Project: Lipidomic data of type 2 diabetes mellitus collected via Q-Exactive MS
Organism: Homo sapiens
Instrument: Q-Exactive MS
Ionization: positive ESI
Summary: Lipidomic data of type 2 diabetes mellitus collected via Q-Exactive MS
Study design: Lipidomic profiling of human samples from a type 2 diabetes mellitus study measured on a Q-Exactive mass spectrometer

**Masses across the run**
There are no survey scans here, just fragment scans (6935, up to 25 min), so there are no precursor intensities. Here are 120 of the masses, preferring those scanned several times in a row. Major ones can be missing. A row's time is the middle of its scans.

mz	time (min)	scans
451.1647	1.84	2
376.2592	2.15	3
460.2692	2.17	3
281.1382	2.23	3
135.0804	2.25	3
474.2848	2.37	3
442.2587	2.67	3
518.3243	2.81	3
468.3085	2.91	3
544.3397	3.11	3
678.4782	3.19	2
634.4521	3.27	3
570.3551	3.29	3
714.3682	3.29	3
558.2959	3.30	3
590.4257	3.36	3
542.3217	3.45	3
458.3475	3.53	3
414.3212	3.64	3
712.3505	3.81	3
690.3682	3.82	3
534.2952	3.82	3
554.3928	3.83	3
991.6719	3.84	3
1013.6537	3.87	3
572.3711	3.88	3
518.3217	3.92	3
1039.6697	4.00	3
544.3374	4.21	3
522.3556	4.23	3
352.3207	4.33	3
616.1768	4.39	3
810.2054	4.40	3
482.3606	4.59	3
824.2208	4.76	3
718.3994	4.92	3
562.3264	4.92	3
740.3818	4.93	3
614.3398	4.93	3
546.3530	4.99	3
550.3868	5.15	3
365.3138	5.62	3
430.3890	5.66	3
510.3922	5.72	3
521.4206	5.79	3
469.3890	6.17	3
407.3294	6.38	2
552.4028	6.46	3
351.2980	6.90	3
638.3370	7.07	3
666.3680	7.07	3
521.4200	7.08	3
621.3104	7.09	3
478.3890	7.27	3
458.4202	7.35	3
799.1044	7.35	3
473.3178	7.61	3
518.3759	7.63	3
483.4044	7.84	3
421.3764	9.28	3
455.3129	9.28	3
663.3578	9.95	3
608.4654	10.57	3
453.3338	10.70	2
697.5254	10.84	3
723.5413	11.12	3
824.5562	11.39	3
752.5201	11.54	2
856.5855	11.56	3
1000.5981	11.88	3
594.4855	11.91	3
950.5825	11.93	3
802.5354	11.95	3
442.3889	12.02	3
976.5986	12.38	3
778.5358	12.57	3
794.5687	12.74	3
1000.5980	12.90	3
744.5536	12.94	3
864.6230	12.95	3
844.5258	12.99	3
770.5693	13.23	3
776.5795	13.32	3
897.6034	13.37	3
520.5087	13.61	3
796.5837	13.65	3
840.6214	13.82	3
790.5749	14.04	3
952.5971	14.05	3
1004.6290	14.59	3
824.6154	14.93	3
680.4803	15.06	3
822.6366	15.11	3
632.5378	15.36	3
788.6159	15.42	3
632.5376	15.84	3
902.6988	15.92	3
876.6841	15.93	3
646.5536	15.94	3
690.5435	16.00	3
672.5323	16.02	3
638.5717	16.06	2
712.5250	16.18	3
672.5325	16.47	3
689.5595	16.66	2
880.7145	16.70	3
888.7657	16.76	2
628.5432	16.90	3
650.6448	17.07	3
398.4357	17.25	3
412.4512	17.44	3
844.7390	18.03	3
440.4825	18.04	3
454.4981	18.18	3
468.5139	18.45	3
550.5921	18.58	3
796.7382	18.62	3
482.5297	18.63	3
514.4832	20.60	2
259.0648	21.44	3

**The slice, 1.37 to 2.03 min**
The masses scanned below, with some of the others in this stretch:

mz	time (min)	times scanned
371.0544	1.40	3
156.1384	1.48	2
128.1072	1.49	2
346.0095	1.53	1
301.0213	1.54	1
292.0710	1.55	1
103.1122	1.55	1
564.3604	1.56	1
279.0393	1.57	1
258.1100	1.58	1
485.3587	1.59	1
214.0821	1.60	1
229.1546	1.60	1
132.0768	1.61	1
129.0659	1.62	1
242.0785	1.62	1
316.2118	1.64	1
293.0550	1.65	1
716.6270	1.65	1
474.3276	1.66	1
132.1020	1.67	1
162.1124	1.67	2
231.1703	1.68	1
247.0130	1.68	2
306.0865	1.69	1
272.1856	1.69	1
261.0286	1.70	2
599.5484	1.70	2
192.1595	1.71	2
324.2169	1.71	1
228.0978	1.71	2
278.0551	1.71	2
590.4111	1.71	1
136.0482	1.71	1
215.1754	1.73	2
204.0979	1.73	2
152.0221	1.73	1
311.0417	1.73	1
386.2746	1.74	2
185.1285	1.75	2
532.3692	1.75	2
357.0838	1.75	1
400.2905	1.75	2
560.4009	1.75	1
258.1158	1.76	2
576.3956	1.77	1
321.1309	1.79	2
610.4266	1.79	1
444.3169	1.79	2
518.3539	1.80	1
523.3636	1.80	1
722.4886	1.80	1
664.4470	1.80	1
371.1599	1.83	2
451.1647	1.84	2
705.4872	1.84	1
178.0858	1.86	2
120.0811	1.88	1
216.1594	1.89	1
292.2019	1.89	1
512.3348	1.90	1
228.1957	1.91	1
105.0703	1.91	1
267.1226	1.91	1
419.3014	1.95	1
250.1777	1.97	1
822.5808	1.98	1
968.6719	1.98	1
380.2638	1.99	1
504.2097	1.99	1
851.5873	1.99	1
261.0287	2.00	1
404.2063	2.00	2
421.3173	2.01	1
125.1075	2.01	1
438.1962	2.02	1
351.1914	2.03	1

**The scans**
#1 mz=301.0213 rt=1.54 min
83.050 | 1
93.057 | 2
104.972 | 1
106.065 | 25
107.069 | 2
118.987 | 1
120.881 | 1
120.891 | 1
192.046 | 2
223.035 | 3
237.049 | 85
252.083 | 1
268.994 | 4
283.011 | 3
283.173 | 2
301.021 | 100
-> Composition C8H16KNaO6P+; not identified further. This ion alone may not settle the call.

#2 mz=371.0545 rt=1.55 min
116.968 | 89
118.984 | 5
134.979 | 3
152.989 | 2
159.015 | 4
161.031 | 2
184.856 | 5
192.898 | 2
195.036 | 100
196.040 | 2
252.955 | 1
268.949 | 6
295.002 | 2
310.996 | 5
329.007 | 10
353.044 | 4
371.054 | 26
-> Likely metal adduct ion.

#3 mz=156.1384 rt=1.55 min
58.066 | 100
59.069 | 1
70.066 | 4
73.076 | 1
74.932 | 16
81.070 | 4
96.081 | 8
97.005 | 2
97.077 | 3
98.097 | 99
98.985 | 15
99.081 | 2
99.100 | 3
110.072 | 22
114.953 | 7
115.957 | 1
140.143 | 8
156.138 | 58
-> Tentatively Triacetonamine, CC1(C)CC(=O)CC(C)(C)N1 (C9H17NO, [M+H]+).
Ranked candidates for C9H17NO [M+H]+: Triacetonamine, CC1(C)CC(=O)CC(C)(C)N1 (0.65); none of these (0.35)
Peak assignments: 58.066 C3H8N+ (loss of C6H10O); 96.081 C6H10N+ (loss of C3H8O); 98.097 C6H12N+ (loss of C3H6O); 156.138 C9H18NO+ precursor

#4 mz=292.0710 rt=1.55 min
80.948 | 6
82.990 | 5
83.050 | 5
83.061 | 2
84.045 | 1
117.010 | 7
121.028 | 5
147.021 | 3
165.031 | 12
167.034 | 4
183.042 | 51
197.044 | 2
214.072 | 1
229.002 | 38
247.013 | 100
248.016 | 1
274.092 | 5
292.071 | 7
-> Probably not a sample metabolite as such: calcium adduct ion, CaC9H18NO7+.

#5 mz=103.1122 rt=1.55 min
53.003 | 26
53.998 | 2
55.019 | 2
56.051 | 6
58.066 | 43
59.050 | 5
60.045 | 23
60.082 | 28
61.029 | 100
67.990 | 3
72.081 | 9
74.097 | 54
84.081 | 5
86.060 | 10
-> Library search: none. No confident formula. Low-mass fragments fit 74.097 C4H12N+, 72.081 C4H10N+.

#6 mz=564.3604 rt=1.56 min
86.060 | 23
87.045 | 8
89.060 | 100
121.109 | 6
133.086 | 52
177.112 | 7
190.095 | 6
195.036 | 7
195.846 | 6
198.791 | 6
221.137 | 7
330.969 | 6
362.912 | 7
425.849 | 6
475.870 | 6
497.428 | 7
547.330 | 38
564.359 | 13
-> Composition C24H54NO13+; not identified further. This scan alone may not settle the call.
Peak assignments: 87.045 C4H7O2+; 89.060 C4H9O2+; 133.086 C6H13O3+; 177.112 C8H17O4+; 564.359 C24H54NO13+ precursor

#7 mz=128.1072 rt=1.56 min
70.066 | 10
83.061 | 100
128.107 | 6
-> Composition C7H14NO+; not identified further. This scan alone may not settle the call. Some main peaks are unassigned, so the spectrum may be mixed.

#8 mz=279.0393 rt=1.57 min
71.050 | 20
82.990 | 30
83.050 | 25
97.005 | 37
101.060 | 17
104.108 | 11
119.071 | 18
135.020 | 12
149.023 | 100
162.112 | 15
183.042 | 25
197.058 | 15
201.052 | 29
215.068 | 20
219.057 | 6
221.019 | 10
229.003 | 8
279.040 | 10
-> Composition C8H17KO6P+; not identified further. This ion alone may not settle the call.
Peak assignments: 71.050 C4H7O+; 83.050 C5H7O+; 101.060 C5H9O2+; 119.071 C5H11O3+; 215.068 C6H16O6P+ (loss of C2HK); 229.003 C7H11KO4P+; 279.040 C8H17KO6P+ precursor

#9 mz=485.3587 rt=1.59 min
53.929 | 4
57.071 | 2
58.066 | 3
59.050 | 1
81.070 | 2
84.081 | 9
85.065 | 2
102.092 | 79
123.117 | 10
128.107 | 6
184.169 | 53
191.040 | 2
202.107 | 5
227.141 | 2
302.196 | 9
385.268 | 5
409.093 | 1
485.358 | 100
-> [M+H]+ of C26H48N2O6; a weak lead is CC1(C)CC(OC(=O)CCC(=O)OC2CC(C)(C)N(CCO)C(C)(C)C2)CC(C)(C)N1CCO or something close to it. Likely class: Piperidines.
Ranked candidates for C26H48N2O6 [M+H]+: CC1(C)CC(OC(=O)CCC(=O)OC2CC(C)(C)N(CCO)C(C)(C)C2)CC(C)(C)N1CCO (0.40); CCON1C(C)(C)CC(OC(=O)CCC(=O)OC2CC(C)(C)N(OCC)C(C)(C)C2)CC1(C)C (0.03); CC1(C)CC(O)CC(C)(C)N1CCOC(=O)CCC(=O)OC1CC(C)(C)N(CCO)C(C)(C)C1 (in silico) (0.03); CC(O)N1C(C)(C)CC(OC(=O)CCC(=O)OC2CC(C)(C)N(C(C)O)C(C)(C)C2)CC1(C)C (0.03); none of these (0.51)
Peak assignments: 84.081 C5H10N+; 102.092 C5H12NO+; 123.117 C9H15+; 128.107 C7H14NO+; 184.169 C11H22NO+; 485.358 C26H49N2O6+ precursor

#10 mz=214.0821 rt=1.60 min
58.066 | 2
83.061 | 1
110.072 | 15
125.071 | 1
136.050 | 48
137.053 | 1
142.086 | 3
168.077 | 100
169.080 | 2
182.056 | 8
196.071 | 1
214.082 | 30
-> Likely 3-(1H-imidazol-5-yl)-2-(methoxycarbonylamino)propanoic acid, COC(=O)NC(Cc1cnc[nH]1)C(=O)O (C8H11N3O4, [M+H]+). Likely class: Carboxylic acids and derivatives.
Ranked candidates for C8H11N3O4 [M+H]+: 3-(1H-imidazol-5-yl)-2-(methoxycarbonylamino)propanoic acid, COC(=O)NC(Cc1cnc[nH]1)C(=O)O (0.75); none of these (0.25)
Peak assignments: 110.072 C5H8N3+ histidine immonium; 136.050 C6H6N3O+ (loss of C2H6O3); 168.077 C7H10N3O2+ (loss of CH2O2); 182.056 C7H8N3O3+ (loss of CH4O); 214.082 C8H12N3O4+ precursor

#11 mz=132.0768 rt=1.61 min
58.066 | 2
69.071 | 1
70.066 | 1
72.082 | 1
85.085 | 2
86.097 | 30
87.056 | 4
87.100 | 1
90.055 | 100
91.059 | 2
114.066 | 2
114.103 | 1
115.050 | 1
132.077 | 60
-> Likely Creatine, CN(CC(=O)O)C(=N)N (C4H9N3O2, [M+H]+). Likely class: Carboxylic acids and derivatives.
Ranked candidates for C4H9N3O2 [M+H]+: Creatine, CN(CC(=O)O)C(=N)N (0.89); none of these (0.11)
Peak assignments: 87.056 C3H7N2O+ (loss of CH3NO); 90.055 C3H8NO2+ (loss of CH2N2); 132.077 C4H10N3O2+ precursor

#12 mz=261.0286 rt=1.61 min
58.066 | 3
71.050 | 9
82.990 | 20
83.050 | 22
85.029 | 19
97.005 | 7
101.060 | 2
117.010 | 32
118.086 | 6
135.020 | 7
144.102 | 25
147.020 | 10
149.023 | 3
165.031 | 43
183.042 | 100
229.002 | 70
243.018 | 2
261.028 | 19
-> Probably not a sample metabolite as such: calcium adduct ion, CaC8H13O7+.

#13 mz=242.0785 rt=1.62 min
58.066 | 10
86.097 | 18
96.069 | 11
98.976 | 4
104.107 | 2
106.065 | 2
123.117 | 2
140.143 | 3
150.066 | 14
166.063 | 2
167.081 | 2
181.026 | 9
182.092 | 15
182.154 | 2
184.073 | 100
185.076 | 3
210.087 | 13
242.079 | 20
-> Ion formula probably C7H17NO6P+. This scan alone may not settle the call.
Ranked candidates for C7H17NO6P [M+H]+: C[N+](C)(C)CCOP(=O)(O)OCC(=O)O (0.24); none of these (0.76)
Peak assignments: 58.066 C3H8N+; 86.097 C5H12N+; 181.026 C5H10O5P+ (loss of C2H7NO); 184.073 C5H15NO4P+ (loss of C2H2O2); 242.079 C7H17NO6P+ precursor

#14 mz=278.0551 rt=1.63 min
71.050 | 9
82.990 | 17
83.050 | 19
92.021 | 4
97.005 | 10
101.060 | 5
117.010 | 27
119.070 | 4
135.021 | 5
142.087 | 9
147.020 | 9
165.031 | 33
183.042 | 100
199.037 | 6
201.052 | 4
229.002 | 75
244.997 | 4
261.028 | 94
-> Ion formula probably C6H18NO7P2+.

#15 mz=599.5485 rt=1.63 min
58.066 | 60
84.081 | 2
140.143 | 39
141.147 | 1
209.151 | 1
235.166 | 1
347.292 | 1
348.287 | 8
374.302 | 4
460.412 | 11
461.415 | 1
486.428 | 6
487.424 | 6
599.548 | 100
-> Ion formula probably C35H67N8+.
Ranked candidates for C35H66N8 [M+H]+: CC(C)(C)CC(C)(C)Nc1nc2nc(n1)N(C1CC(C)(C)NC(C)(C)C1)CCCCCCN2C1CC(C)(C)NC(C)(C)C1 (0.16); Cc1nc(NC2CCCCC2)nc(N(CCCCCCN(C)C2CC(C)(C)NC(C)(C)C2)C2CC(C)(C)NC(C)(C)C2)n1 (0.10); none of these (0.74)
Peak assignments: 58.066 C3H8N+; 140.143 C9H18N+; 487.424 C27H51N8+; 599.548 C35H67N8+ precursor

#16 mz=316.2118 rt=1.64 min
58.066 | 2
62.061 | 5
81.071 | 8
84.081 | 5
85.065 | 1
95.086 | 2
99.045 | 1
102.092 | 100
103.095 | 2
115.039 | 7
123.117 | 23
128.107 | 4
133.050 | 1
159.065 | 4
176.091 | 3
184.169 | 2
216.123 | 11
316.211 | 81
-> C16H30NO5+; most likely C16H29NO5 as [M+H]+. No structure assigned. Likely class: Fatty Acyls.
Ranked candidates for C16H29NO5 [M+H]+: COC(=O)CCC(=O)OCCN1C(C)(C)CC(O)CC1(C)C (0.11); CC1(C)CC(OC(=O)CCCC(=O)O)CC(C)(C)N1CCO (in silico) (0.03); COC(=O)CCC(=O)OC1CC(C)(C)N(CCO)C(C)(C)C1 (in silico) (0.03); none of these (0.83)
Peak assignments: 62.061 C2H8NO+; 81.071 C6H9+; 84.081 C5H10N+; 102.092 C5H12NO+; 115.039 C5H7O3+; 123.117 C9H15+; 159.065 C7H11O4+; 216.123 C10H18NO4+; 316.211 C16H30NO5+ precursor

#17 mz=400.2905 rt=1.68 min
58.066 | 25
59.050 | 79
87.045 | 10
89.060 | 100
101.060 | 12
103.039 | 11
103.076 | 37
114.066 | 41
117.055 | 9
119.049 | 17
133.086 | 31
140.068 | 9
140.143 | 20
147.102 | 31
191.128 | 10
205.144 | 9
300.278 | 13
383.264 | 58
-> Ion formula probably C18H42NO8+. Likely class: Organooxygen compounds.
Peak assignments: 59.050 C3H7O+; 87.045 C4H7O2+; 89.060 C4H9O2+; 101.060 C5H9O2+; 103.039 C4H7O3+; 103.076 C5H11O2+; 117.055 C5H9O3+; 119.049 C8H7O+; 133.086 C6H13O3+; 147.102 C7H15O3+; 191.128 C9H19O4+; 205.144 C10H21O4+; 383.264 C18H39O8+ (loss of NH3)

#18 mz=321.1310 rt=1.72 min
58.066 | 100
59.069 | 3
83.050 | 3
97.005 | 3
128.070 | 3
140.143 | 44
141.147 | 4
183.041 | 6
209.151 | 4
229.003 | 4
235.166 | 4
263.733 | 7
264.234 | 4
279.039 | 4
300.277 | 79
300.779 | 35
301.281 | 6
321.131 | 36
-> Ion formula probably C12H26KO7+. This ion alone may not settle the call. Some main peaks are unassigned, so the spectrum may be mixed.

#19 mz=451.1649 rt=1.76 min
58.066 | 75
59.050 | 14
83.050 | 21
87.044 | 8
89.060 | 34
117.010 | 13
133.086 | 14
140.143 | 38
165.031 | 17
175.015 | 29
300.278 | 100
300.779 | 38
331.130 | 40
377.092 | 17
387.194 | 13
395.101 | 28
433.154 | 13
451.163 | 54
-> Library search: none. No confident formula. Low-mass fragments fit 133.086 C6H13O3+, 89.060 C4H9O2+, 87.044 C4H7O2+, 83.050 C5H7O+. Commonly read as 89.060 (polyethylene glycol unit), though other structures fit.

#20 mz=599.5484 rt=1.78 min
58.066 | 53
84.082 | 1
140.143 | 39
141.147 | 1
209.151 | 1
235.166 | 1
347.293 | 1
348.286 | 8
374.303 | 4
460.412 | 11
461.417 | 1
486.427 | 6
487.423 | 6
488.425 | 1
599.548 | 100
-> Ion formula probably C35H67N8+.
Ranked candidates for C35H66N8 [M+H]+: CC(C)(C)CC(C)(C)Nc1nc2nc(n1)N(C1CC(C)(C)NC(C)(C)C1)CCCCCCN2C1CC(C)(C)NC(C)(C)C1 (0.16); Cc1nc(NC2CCCCC2)nc(N(CCCCCCN(C)C2CC(C)(C)NC(C)(C)C2)C2CC(C)(C)NC(C)(C)C2)n1 (0.10); none of these (0.74)
Peak assignments: 58.066 C3H8N+; 140.143 C9H18N+; 599.548 C35H67N8+ precursor

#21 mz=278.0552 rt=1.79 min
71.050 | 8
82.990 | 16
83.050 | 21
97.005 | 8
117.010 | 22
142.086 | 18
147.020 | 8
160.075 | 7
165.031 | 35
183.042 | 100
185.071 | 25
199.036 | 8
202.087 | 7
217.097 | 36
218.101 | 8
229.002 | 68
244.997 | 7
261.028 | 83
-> Ion formula probably C6H18NO7P2+.

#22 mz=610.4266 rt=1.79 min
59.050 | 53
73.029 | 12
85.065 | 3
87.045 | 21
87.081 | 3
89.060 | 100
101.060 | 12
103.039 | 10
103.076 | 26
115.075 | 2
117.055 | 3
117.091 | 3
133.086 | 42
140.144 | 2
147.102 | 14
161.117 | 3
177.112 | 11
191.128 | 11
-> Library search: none. No confident formula. Low-mass fragments fit 147.102 C7H15O3+, 133.086 C6H13O3+, 103.076 C5H11O2+, 103.039 C4H7O3+, 101.060 C5H9O2+, 89.060 C4H9O2+, 87.045 C4H7O2+, 73.029 C3H5O2+. Commonly read as 133.086 (polyethylene glycol unit), 89.060 (polyethylene glycol unit), though other structures fit.

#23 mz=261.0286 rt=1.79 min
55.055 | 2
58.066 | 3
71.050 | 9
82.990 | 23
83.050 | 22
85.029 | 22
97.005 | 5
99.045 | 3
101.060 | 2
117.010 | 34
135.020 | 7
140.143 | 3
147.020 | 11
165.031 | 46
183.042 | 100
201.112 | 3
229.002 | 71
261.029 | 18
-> Probably not a sample metabolite as such: calcium adduct ion, CaC8H13O7+.

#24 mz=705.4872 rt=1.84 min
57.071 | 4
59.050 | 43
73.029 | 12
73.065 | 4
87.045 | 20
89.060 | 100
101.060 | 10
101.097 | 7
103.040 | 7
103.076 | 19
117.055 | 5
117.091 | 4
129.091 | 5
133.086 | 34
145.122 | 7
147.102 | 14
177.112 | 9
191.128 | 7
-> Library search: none. No confident formula. Low-mass fragments fit 145.122 C8H17O2+, 133.086 C6H13O3+, 129.091 C7H13O2+, 117.055 C5H9O3+, 103.076 C5H11O2+, 103.040 C4H7O3+, 101.097 C6H13O+, 101.060 C5H9O2+, 89.060 C4H9O2+, 87.045 C4H7O2+, 73.029 C3H5O2+. Commonly read as 133.086 (polyethylene glycol unit), 89.060 (polyethylene glycol unit), though other structures fit.

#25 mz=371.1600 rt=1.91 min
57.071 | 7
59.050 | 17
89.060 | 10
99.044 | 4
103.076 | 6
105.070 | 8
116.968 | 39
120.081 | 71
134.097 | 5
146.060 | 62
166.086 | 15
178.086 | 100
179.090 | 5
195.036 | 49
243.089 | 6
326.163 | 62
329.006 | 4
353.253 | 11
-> [M+H]+ of C20H22N2O5; probably COC(=O)NC(Cc1ccccc1)C(=O)NC(Cc1ccccc1)C(=O)O or a near isomer. Likely class: Carboxylic acids and derivatives.
Peak assignments: 57.071 C4H9+; 59.050 C3H7O+; 99.044 C5H7O2+; 103.076 C5H11O2+; 105.070 C8H9+; 120.081 C8H10N+; 134.097 C9H12N+; 146.060 C9H8NO+; 166.086 C9H12NO2+; 178.086 C10H12NO2+; 326.163 C19H22N2O3+•

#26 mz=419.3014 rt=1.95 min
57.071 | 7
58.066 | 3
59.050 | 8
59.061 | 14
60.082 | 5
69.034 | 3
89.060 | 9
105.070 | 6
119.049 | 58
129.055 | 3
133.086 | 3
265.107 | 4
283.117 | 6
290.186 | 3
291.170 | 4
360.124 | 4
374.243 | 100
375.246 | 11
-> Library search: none. No confident formula. Low-mass fragments fit 105.070 C8H9+, 89.060 C4H9O2+.

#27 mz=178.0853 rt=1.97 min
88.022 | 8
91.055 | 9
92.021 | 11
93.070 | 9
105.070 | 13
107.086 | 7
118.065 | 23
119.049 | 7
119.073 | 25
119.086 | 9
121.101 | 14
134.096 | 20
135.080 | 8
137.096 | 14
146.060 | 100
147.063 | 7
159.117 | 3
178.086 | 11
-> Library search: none. No confident formula. Losses from the precursor: CH4O to 146.060, CO2 to 134.096, C2H4O2 to 118.065. Low-mass fragments fit 135.080 C9H11O+, 134.096 C9H12N+, 119.086 C9H11+, 119.049 C8H7O+, 118.065 C8H8N+, 107.086 C8H11+, 105.070 C8H9+, 93.070 C7H9+, 91.055 C7H7+.

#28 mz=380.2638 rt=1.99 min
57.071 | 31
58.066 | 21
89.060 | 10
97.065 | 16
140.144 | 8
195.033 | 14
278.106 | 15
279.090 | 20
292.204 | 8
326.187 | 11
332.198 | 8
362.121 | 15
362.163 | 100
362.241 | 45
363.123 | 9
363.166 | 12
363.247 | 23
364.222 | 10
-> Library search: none. No confident formula. Low-mass fragments fit 140.144 C9H18N+, 97.065 C6H9O+, 89.060 C4H9O2+.

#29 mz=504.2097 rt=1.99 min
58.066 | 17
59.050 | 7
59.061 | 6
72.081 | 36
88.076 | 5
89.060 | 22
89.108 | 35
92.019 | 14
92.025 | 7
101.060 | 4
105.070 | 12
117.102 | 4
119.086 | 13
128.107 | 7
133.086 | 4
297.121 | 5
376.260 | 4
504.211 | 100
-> Ion formula probably C26H31N3NaO6+. This ion alone may not settle the call.
Peak assignments: 58.066 C3H8N+; 59.050 C3H7O+; 59.061 C2H7N2+; 72.081 C4H10N+; 88.076 C4H10NO+; 89.108 C4H13N2+; 92.025 C4H2N3+; 101.060 C5H9O2+; 105.070 C8H9+; 117.102 C5H13N2O+; 119.086 C9H11+; 128.107 C7H14NO+; 297.121 C15H18N2NaO3+; 504.211 C26H31N3NaO6+ precursor

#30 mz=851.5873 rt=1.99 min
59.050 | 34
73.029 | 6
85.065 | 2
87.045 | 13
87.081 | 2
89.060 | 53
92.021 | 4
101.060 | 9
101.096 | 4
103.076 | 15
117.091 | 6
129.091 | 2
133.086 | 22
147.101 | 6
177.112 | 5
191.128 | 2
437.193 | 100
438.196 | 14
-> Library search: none. No confident formula. Low-mass fragments fit 117.091 C6H13O2+, 103.076 C5H11O2+, 101.060 C5H9O2+, 89.060 C4H9O2+, 87.045 C4H7O2+, 73.029 C3H5O2+. Commonly read as 89.060 (polyethylene glycol unit), though other structures fit.

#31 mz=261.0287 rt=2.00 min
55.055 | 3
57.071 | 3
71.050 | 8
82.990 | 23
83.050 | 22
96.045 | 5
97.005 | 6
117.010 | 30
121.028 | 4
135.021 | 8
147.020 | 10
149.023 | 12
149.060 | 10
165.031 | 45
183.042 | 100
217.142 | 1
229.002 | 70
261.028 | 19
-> Probably not a sample metabolite as such: calcium adduct ion, CaC8H13O7+.

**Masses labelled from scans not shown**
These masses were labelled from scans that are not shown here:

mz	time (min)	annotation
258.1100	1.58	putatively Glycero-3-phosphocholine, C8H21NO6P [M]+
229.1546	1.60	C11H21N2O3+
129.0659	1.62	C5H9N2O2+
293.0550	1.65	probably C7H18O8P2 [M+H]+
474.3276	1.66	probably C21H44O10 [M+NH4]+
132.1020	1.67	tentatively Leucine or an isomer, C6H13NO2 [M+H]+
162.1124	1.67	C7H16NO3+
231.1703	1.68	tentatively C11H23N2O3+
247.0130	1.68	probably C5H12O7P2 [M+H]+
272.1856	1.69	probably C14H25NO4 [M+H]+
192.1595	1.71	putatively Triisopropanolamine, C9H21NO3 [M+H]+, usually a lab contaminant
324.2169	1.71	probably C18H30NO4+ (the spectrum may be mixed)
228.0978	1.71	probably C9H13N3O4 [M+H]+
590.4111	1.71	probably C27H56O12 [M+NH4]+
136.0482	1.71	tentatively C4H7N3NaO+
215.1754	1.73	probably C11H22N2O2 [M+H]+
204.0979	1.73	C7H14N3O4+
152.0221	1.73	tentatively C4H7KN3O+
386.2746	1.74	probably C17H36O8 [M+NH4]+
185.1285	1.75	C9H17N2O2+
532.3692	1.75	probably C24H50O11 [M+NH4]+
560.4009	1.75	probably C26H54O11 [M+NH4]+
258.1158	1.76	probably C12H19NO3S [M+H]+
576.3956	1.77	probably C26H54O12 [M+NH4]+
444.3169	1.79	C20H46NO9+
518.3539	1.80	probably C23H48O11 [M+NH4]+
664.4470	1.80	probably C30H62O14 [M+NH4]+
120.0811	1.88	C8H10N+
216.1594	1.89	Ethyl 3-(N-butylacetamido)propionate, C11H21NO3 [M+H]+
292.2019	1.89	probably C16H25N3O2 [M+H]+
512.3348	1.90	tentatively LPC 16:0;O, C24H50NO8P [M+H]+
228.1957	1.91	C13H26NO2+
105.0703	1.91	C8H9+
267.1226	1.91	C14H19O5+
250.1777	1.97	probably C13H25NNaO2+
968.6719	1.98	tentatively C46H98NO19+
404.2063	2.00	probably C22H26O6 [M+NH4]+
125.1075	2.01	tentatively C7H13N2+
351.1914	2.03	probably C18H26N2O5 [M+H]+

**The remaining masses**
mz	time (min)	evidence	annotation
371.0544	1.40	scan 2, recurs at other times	probably a metal adduct ion (perhaps background, or a peak's tail)
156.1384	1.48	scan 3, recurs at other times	tentatively Triacetonamine, C9H17NO [M+H]+, usually a lab contaminant (perhaps background, or a peak's tail)
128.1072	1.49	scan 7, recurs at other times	probably C7H14NO+ (the spectrum may be mixed) (perhaps background, or a peak's tail)
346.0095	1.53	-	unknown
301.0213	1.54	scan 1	probably C8H16KNaO6P+
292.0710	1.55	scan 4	probably a calcium adduct ion
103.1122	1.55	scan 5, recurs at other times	unknown (perhaps background, or a peak's tail)
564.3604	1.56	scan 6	probably C24H54NO13+
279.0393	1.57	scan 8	probably C8H17KO6P+
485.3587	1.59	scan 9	tentatively CC1(C)CC(OC(=O)CCC(=O)OC2CC(C)(C)N(CCO)C(C)(C)C2)CC(C)(C)N1CCO or an isomer, C26H48N2O6 [M+H]+, usually a lab contaminant
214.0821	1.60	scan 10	likely 3-(1H-imidazol-5-yl)-2-(methoxycarbonylamino)propanoic acid, C8H11N3O4 [M+H]+
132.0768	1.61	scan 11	likely Creatine, C4H9N3O2 [M+H]+
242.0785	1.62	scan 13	tentatively C7H17NO6P+
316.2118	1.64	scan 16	probably C16H29NO5 [M+H]+
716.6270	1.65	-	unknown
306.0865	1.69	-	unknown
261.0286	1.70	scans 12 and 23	probably a calcium adduct ion
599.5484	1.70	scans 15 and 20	tentatively C35H67N8+
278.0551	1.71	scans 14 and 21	tentatively C6H18NO7P2+
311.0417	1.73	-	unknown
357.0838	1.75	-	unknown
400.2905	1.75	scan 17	tentatively C18H42NO8+
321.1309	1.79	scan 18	tentatively C12H26KO7+ (the spectrum may be mixed)
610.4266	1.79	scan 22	unknown
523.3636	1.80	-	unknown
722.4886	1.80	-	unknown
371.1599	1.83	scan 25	likely COC(=O)NC(Cc1ccccc1)C(=O)NC(Cc1ccccc1)C(=O)O or an isomer, C20H22N2O5 [M+H]+
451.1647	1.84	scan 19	unknown
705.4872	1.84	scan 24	unknown
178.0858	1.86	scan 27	unknown
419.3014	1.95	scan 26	unknown
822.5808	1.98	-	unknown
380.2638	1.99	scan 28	unknown
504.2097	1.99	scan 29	tentatively C26H31N3NaO6+
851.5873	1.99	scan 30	unknown
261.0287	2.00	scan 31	probably a calcium adduct ion
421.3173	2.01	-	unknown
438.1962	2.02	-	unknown